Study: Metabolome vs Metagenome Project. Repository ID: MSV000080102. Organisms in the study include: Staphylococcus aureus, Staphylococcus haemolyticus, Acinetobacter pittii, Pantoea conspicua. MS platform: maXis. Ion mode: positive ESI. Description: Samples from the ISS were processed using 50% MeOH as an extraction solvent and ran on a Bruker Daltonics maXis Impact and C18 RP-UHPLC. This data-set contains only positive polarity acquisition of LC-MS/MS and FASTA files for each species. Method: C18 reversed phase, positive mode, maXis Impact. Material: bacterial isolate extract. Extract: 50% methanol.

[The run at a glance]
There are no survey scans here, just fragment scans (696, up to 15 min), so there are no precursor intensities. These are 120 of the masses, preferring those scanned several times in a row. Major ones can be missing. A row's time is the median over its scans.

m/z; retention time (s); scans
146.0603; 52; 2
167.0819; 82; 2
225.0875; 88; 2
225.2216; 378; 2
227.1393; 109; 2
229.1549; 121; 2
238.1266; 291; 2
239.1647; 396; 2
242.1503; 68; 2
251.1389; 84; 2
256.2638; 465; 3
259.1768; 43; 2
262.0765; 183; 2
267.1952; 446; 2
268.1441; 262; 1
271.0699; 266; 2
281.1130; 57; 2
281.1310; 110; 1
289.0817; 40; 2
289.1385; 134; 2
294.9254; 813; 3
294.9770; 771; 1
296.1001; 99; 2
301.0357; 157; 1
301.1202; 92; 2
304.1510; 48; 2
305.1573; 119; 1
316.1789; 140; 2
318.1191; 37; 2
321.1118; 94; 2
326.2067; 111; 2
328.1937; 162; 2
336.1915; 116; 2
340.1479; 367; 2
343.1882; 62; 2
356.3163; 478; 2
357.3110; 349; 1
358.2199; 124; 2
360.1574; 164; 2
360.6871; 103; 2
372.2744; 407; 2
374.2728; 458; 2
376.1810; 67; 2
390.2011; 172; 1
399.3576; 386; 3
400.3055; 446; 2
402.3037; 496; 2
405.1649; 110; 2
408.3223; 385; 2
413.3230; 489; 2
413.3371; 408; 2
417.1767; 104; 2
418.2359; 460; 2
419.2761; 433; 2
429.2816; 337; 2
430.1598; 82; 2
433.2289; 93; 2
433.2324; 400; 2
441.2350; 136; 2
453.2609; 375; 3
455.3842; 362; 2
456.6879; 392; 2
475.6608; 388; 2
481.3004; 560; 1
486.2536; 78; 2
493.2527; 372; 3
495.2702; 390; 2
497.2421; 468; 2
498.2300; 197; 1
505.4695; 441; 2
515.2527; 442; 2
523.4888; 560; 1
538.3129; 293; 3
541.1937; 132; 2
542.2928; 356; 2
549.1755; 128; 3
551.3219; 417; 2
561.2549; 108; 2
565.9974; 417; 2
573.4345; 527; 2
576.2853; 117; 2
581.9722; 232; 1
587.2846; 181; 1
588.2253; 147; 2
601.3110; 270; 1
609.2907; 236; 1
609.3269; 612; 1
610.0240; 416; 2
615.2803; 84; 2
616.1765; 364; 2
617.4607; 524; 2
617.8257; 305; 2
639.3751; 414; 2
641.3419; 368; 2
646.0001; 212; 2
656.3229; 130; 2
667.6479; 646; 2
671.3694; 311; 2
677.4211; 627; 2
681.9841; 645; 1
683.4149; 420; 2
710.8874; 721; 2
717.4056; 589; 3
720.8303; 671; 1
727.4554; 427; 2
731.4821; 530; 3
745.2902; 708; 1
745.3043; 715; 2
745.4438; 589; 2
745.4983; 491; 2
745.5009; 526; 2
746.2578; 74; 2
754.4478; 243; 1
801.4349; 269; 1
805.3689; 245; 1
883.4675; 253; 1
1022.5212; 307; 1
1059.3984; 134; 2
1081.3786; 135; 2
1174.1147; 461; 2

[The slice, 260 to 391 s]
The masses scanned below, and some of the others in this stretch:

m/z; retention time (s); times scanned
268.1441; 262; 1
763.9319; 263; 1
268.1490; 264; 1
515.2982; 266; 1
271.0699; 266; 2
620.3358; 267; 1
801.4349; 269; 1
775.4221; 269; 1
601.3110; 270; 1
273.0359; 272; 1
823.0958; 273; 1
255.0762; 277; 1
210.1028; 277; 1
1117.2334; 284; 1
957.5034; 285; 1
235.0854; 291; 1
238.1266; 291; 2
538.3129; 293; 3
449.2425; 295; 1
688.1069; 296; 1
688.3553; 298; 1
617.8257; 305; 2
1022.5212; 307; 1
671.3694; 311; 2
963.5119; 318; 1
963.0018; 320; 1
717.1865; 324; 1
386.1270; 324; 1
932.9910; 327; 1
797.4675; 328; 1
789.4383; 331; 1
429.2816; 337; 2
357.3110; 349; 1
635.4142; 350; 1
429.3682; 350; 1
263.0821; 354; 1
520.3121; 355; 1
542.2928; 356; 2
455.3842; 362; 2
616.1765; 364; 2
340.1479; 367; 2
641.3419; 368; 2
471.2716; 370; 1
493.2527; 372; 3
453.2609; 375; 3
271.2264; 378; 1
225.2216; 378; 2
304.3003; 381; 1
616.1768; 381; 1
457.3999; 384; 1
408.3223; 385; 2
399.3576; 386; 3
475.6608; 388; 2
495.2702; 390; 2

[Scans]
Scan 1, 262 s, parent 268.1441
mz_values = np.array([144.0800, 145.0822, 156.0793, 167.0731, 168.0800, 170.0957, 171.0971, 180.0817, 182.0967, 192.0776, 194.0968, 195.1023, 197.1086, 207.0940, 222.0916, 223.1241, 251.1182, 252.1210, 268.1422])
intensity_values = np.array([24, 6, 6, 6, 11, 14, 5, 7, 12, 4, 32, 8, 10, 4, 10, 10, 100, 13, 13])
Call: C16H18N3O+; most likely C16H17N3O as [M+H]+. No structure assigned.
Ranked candidates for C16H17N3O [M+H]+:
NC(=O)C1=CN2CCc3c([nH]c4ccccc34)C2CC1 (in silico): 0.15
not listed: 0.85
Peak assignments:
144.0800 C10H10N+ (C6H8N2O lost)
168.0800 C12H10N+ (C4H8N2O lost)
170.0957 C12H12N+ (C4H6N2O lost)
182.0967 C13H12N+ (C3H6N2O lost)
194.0968 C14H12N+ (C2H6N2O lost)
222.0916 C15H12NO+ (CH6N2 lost)
223.1241 C15H15N2+ (CH3NO lost)
251.1182 C16H15N2O+ (NH3 lost)
268.1422 precursor

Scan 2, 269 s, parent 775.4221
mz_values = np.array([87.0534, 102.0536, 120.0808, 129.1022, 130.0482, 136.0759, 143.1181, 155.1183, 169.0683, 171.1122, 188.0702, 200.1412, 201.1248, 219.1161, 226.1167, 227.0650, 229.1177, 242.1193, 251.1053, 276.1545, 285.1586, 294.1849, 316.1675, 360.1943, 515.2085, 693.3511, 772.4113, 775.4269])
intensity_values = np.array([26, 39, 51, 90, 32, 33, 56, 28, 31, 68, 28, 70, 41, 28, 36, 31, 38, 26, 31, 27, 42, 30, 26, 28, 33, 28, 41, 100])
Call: Low-mass fragments fit 155.1183 C8H15N2O+, 143.1181 C7H15N2O+, 136.0759 C8H10NO+, 120.0808 C8H10N+.

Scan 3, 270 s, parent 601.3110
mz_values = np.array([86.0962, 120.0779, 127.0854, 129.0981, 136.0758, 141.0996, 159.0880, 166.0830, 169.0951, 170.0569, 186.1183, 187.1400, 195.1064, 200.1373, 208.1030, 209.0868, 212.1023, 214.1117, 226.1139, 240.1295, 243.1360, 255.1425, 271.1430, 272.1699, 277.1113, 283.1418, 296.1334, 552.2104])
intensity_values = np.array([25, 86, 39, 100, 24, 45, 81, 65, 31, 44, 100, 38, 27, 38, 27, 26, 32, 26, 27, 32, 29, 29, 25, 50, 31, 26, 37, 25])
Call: Low-mass fragments fit 136.0758 C8H10NO+, 86.0962 C5H12N+.

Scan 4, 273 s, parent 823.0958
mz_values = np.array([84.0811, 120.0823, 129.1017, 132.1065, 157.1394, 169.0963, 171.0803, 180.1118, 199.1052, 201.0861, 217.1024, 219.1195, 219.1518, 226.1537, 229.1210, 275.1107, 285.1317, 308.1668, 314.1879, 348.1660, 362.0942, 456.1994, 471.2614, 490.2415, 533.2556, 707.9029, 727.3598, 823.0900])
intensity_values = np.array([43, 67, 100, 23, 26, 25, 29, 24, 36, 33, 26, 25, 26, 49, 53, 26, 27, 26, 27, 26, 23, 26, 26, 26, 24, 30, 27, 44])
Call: Low-mass fragments fit 84.0811 C5H10N+.

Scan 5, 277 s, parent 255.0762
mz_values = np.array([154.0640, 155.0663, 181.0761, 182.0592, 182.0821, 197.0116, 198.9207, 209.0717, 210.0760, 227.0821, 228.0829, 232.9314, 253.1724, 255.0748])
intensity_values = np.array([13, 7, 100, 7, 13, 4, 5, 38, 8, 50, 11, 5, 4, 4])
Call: C14H11N2O3+; most likely C14H10N2O3 as [M+H]+. No structure assigned.
Ranked candidates for C14H10N2O3 [M+H]+:
9H-Pyrido(3,4-b)indole-3-carboxylic acid, 1-acetyl-, CC(=O)c1nc(C(=O)O)cc2c1[nH]c1ccccc12: 0.15
O=C(O)c1cc2c([nH]c3ccccc32)c(C=CO)n1 (in silico): 0.10
not listed: 0.75
Peak assignments:
154.0640 C11H8N+ (C3H3NO3 lost)
181.0761 C12H9N2+ (C2H2O3 lost)
182.0592 C12H8NO+ (C2H3NO2 lost)
209.0717 C13H9N2O+ (CH2O2 lost)
227.0821 C13H11N2O2+ (CO lost)
255.0748 precursor

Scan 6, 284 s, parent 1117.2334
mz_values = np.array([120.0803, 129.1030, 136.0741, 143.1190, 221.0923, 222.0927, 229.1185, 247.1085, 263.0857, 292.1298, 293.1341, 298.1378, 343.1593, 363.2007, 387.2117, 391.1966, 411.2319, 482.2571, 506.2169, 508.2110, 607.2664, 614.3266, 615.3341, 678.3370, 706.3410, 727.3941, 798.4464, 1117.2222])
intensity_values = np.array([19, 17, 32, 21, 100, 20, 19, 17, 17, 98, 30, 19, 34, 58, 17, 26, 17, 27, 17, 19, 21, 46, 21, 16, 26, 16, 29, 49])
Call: Low-mass fragments fit 129.1030 C6H13N2O+, 120.0803 C8H10N+.

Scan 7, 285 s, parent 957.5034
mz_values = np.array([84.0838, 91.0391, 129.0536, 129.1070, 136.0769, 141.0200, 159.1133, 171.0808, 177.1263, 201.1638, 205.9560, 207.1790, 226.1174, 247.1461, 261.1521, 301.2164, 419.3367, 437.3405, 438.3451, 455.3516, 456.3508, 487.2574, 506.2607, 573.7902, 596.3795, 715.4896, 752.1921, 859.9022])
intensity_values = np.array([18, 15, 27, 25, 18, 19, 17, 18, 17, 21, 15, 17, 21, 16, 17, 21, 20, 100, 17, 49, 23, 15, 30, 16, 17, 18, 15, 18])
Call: Composition C48H77O19+; not identified further.

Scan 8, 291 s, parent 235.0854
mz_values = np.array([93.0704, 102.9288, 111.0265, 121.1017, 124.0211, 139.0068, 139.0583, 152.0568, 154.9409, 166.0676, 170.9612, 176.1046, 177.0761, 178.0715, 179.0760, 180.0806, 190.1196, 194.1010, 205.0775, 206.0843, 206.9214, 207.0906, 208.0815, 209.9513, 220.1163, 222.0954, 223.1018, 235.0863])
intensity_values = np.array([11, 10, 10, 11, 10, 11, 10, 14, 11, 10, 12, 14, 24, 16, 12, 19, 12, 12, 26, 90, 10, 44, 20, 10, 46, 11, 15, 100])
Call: Ion formula probably C15H11N2O+. This scan alone may not settle the call.

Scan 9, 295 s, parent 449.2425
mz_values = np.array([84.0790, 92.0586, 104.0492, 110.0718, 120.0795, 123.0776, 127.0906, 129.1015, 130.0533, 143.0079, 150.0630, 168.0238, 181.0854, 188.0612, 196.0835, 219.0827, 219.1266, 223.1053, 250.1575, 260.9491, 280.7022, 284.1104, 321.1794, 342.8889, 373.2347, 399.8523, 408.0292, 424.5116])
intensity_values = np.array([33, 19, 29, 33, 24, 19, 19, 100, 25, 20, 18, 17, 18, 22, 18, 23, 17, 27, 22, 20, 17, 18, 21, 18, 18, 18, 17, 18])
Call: Low-mass fragments fit 104.0492 C7H6N+.

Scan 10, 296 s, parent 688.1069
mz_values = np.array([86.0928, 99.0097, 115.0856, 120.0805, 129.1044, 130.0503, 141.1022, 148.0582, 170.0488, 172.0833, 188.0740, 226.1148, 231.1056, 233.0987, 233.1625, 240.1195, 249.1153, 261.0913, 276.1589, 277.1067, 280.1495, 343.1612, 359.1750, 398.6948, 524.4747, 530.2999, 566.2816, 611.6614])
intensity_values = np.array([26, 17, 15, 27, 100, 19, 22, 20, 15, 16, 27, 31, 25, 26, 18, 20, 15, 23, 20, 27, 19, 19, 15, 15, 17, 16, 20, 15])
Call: Low-mass fragments fit 130.0503 C5H8NO3+, 120.0805 C8H10N+, 115.0856 C5H11N2O+.

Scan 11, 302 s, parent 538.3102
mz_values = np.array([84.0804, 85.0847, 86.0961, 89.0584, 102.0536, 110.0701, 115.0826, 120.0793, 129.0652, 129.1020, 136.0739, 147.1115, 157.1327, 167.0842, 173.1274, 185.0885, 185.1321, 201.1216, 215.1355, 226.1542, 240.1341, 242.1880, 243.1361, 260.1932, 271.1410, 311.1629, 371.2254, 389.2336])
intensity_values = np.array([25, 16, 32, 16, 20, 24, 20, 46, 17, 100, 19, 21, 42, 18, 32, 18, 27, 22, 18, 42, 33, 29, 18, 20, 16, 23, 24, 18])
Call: Low-mass fragments fit 129.0652 C5H9N2O2+, 86.0961 C5H12N+, 84.0804 C5H10N+.

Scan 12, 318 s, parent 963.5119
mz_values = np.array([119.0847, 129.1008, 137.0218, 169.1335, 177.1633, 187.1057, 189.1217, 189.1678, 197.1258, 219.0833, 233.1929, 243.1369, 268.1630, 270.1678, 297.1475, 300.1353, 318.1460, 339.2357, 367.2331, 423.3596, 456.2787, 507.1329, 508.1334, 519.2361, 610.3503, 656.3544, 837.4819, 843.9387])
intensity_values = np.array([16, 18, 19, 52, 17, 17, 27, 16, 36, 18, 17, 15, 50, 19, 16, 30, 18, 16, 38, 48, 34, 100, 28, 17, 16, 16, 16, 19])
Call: Low-mass fragments fit 119.0847 C9H11+.

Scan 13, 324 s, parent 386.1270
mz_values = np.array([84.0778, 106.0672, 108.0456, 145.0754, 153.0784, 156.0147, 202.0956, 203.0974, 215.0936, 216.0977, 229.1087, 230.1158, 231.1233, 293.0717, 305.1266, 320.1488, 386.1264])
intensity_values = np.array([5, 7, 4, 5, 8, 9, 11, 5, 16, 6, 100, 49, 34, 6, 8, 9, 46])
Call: C18H20N5O3S+; most likely C18H19N5O3S as [M+H]+. No structure assigned.
Ranked candidates for C18H19N5O3S [M+H]+:
Nc1ccc(S(=O)(=O)Nc2nc3ccccc3nc2N2CCOCC2)cc1: 0.11
not listed: 0.89
Peak assignments:
145.0754 C9H9N2+
229.1087 C12H13N4O+ (C6H7NO2S lost)
230.1158 C12H14N4O+•
231.1233 C12H15N4O+ (C6H5NO2S lost)
293.0717 C12H13N4O3S+ (C6H7N lost)
320.1488 C18H18N5O+ (H2O2S lost)
386.1264 precursor

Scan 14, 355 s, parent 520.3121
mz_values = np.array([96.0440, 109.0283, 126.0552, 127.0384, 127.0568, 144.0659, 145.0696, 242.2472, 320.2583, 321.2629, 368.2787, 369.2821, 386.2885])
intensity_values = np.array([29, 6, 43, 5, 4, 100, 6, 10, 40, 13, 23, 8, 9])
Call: C25H46NO10+; most likely C25H45NO10 as [M+H]+. No structure assigned.
Peak assignments:
96.0440 C5H6NO+
109.0283 C6H5O2+
126.0552 C6H8NO2+
127.0384 C6H7O3+
144.0659 C6H10NO3+
242.2472 C15H32NO+
320.2583 C20H34NO2+
368.2787 C21H38NO4+ (C4H8O6 lost)
386.2885 C21H40NO5+ (C4H6O5 lost)

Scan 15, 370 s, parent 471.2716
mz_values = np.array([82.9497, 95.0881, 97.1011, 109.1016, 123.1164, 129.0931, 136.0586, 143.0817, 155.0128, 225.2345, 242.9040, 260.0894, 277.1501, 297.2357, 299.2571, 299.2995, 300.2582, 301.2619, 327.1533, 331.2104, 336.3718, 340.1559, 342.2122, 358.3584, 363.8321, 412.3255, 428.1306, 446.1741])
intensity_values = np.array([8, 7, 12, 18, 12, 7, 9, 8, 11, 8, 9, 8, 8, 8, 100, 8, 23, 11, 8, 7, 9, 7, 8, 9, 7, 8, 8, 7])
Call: Likely the lipid LPG 15:0 (C21H43O9P, [M+H]+).
Peak assignments:
97.1011 C7H13+
109.1016 C8H13+
123.1164 C9H15+
299.2571 C18H35O3+ (C3H9O6P lost)
331.2104 C17H31O6+

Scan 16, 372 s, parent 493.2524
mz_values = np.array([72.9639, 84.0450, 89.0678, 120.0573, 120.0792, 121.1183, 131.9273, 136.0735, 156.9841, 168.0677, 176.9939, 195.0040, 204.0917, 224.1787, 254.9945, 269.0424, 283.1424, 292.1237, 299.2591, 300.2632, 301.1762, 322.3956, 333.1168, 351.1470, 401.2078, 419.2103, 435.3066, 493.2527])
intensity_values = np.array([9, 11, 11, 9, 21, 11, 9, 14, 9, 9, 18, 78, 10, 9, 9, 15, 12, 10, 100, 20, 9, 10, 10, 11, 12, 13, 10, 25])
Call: Appears at about the same time as scan 15, and the two masses fit one molecule, C21H43O9P, as [M+H]+ there and [M+Na]+ here. Going by this scan only: Low-mass fragments fit 84.0450 C4H6NO+.

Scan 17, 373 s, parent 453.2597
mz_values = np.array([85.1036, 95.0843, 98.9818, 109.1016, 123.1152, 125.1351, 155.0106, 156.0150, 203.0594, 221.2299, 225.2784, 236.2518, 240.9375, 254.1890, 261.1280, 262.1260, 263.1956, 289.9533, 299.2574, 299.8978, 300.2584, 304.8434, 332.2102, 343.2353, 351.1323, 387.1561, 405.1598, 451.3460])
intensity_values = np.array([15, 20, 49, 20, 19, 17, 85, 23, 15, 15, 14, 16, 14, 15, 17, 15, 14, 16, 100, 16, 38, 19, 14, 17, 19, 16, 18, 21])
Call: Ion formula probably C21H42O8P+. This scan alone may not settle the call. Some main peaks are unassigned, so the spectrum may be mixed.

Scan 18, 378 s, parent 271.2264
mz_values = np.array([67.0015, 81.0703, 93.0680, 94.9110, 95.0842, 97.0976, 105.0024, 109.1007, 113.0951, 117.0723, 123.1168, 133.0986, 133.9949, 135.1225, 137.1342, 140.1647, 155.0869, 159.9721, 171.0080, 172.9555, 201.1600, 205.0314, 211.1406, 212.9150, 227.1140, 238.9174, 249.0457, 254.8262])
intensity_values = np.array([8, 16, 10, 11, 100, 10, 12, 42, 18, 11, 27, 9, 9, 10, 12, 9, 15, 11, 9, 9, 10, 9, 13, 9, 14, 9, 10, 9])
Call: Ion formula probably C16H31O3+.

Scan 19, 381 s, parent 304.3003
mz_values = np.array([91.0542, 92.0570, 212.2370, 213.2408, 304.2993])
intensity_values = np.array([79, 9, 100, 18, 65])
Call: [M]+ of C21H38N: Benzododecinium, CCCCCCCCCCCC[N+](C)(C)Cc1ccccc1, or an isomer much like it.
Peak assignments:
91.0542 C7H7+
212.2370 C14H30N+ (C7H8 lost)
304.2993 precursor

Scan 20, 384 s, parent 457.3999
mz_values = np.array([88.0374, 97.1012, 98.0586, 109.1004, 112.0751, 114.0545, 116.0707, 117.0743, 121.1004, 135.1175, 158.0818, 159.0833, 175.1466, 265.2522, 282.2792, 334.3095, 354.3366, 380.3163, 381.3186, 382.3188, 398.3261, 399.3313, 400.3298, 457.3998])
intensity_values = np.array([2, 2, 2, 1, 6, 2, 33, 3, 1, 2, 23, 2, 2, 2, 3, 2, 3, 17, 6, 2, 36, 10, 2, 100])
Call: Ranked ion formulas (unconfirmed): C26H53N2O4+, score 0.34. Neutral losses: C3H9N to 398.3261. Low-mass fragments fit 158.0818 C7H12NO3+, 116.0707 C5H10NO2+, 114.0545 C5H8NO2+, 97.1012 C7H13+.

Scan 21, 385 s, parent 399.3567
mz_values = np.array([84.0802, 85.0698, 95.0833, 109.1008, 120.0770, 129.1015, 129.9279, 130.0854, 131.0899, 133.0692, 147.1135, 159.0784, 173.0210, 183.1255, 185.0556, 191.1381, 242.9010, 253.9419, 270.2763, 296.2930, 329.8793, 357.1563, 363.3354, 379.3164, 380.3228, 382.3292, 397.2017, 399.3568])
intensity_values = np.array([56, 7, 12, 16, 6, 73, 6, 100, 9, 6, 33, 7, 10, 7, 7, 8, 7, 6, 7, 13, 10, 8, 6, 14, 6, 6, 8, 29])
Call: C23H47N2O3+; most likely C23H46N2O3 as [M+H]+. No structure assigned.
Peak assignments:
84.0802 C5H10N+
109.1008 C8H13+
129.1015 C6H13N2O+
130.0854 C6H12NO2+
147.1135 C6H15N2O2+
191.1381 C8H19N2O3+
296.2930 C19H38NO+ (C4H9NO2 lost)
363.3354 C23H43N2O+ (2 H2O lost)
382.3292 C23H44NO3+ (NH3 lost)
399.3568 precursor

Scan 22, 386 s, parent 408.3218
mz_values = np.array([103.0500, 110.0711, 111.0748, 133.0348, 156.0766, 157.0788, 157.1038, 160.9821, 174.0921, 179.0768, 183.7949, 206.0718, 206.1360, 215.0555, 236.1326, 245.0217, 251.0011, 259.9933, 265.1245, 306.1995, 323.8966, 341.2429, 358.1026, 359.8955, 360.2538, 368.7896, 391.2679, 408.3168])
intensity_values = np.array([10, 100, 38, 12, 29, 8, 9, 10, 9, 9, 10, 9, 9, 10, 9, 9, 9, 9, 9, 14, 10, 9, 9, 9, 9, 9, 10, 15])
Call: C23H42N3O3+; most likely C23H41N3O3 as [M+H]+. No structure assigned.
Ranked candidates for C23H41N3O3 [M+H]+:
CCCCCCCCCCCCCCCCC(=O)NC(Cc1ncc[nH]1)C(=O)O: 0.06
2-(heptadecanoylamino)-3-(1H-imidazol-5-yl)propanoic acid, CCCCCCCCCCCCCCCCC(=O)NC(Cc1cnc[nH]1)C(=O)O (in silico): 0.05
not listed: 0.89
Peak assignments:
103.0500 C3H7N2O2+
110.0711 C5H8N3+
156.0766 C6H10N3O2+
174.0921 C11H12NO+
408.3168 precursor

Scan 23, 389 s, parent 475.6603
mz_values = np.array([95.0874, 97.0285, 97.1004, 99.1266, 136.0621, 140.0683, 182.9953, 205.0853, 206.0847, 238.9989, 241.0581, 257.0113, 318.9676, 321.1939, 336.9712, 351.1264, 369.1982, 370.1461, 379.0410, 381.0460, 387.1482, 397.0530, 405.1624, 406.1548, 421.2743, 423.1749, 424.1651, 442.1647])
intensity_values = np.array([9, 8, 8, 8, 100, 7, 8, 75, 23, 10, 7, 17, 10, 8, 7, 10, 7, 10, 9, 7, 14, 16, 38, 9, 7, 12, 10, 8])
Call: Low-mass fragments fit 97.1004 C7H13+, 97.0285 C5H5O2+.

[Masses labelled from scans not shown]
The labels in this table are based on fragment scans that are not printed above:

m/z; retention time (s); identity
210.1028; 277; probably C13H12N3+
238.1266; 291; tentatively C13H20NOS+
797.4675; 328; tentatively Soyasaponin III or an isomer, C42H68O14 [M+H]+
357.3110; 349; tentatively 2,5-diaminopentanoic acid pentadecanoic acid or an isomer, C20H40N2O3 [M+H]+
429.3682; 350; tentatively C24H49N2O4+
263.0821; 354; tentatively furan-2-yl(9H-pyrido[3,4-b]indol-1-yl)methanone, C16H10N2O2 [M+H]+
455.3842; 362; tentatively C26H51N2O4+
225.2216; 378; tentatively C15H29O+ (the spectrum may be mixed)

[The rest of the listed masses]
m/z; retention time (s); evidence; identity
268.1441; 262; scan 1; probably C16H17N3O [M+H]+
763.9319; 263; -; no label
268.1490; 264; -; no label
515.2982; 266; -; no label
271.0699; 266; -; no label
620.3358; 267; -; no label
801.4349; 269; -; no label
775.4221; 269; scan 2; no label
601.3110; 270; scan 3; no label
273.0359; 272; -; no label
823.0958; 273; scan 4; no label
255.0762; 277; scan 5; probably C14H10N2O3 [M+H]+
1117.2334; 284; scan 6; no label
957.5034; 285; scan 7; probably C48H77O19+
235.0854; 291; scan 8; tentatively C15H11N2O+
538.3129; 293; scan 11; no label
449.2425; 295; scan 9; no label
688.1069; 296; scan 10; no label
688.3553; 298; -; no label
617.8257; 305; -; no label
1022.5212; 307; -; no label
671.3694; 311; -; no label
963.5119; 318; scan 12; no label
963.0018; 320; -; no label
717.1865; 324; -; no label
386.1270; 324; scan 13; probably C18H19N5O3S [M+H]+
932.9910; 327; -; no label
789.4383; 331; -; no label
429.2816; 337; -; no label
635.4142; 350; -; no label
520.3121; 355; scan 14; probably C25H45NO10 [M+H]+
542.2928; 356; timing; probably [M+Na]+ of the molecule that gives 520.3121 (C25H45NO10)
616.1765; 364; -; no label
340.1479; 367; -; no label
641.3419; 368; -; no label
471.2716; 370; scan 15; likely LPG 15:0, C21H43O9P [M+H]+
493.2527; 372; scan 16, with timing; probably [M+Na]+ of the molecule that gives 471.2716 (likely LPG 15:0)
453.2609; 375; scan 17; tentatively C21H42O8P+ (the spectrum may be mixed)
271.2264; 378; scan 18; tentatively C16H31O3+
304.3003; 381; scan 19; Benzododecinium or an isomer, C21H38N [M]+, usually a lab contaminant
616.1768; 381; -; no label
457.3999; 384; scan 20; no label
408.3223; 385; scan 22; probably C23H41N3O3 [M+H]+
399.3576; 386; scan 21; probably C23H46N2O3 [M+H]+
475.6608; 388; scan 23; no label
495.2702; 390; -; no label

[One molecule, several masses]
- At 355 s, 2 masses probably come from one molecule, C25H45NO10: 520.3121 [M+H]+ and 542.2928 [M+Na]+.
- At 370 s, 2 masses probably come from one molecule, likely LPG 15:0 (C21H43O9P): 471.2716 [M+H]+ and 493.2527 [M+Na]+.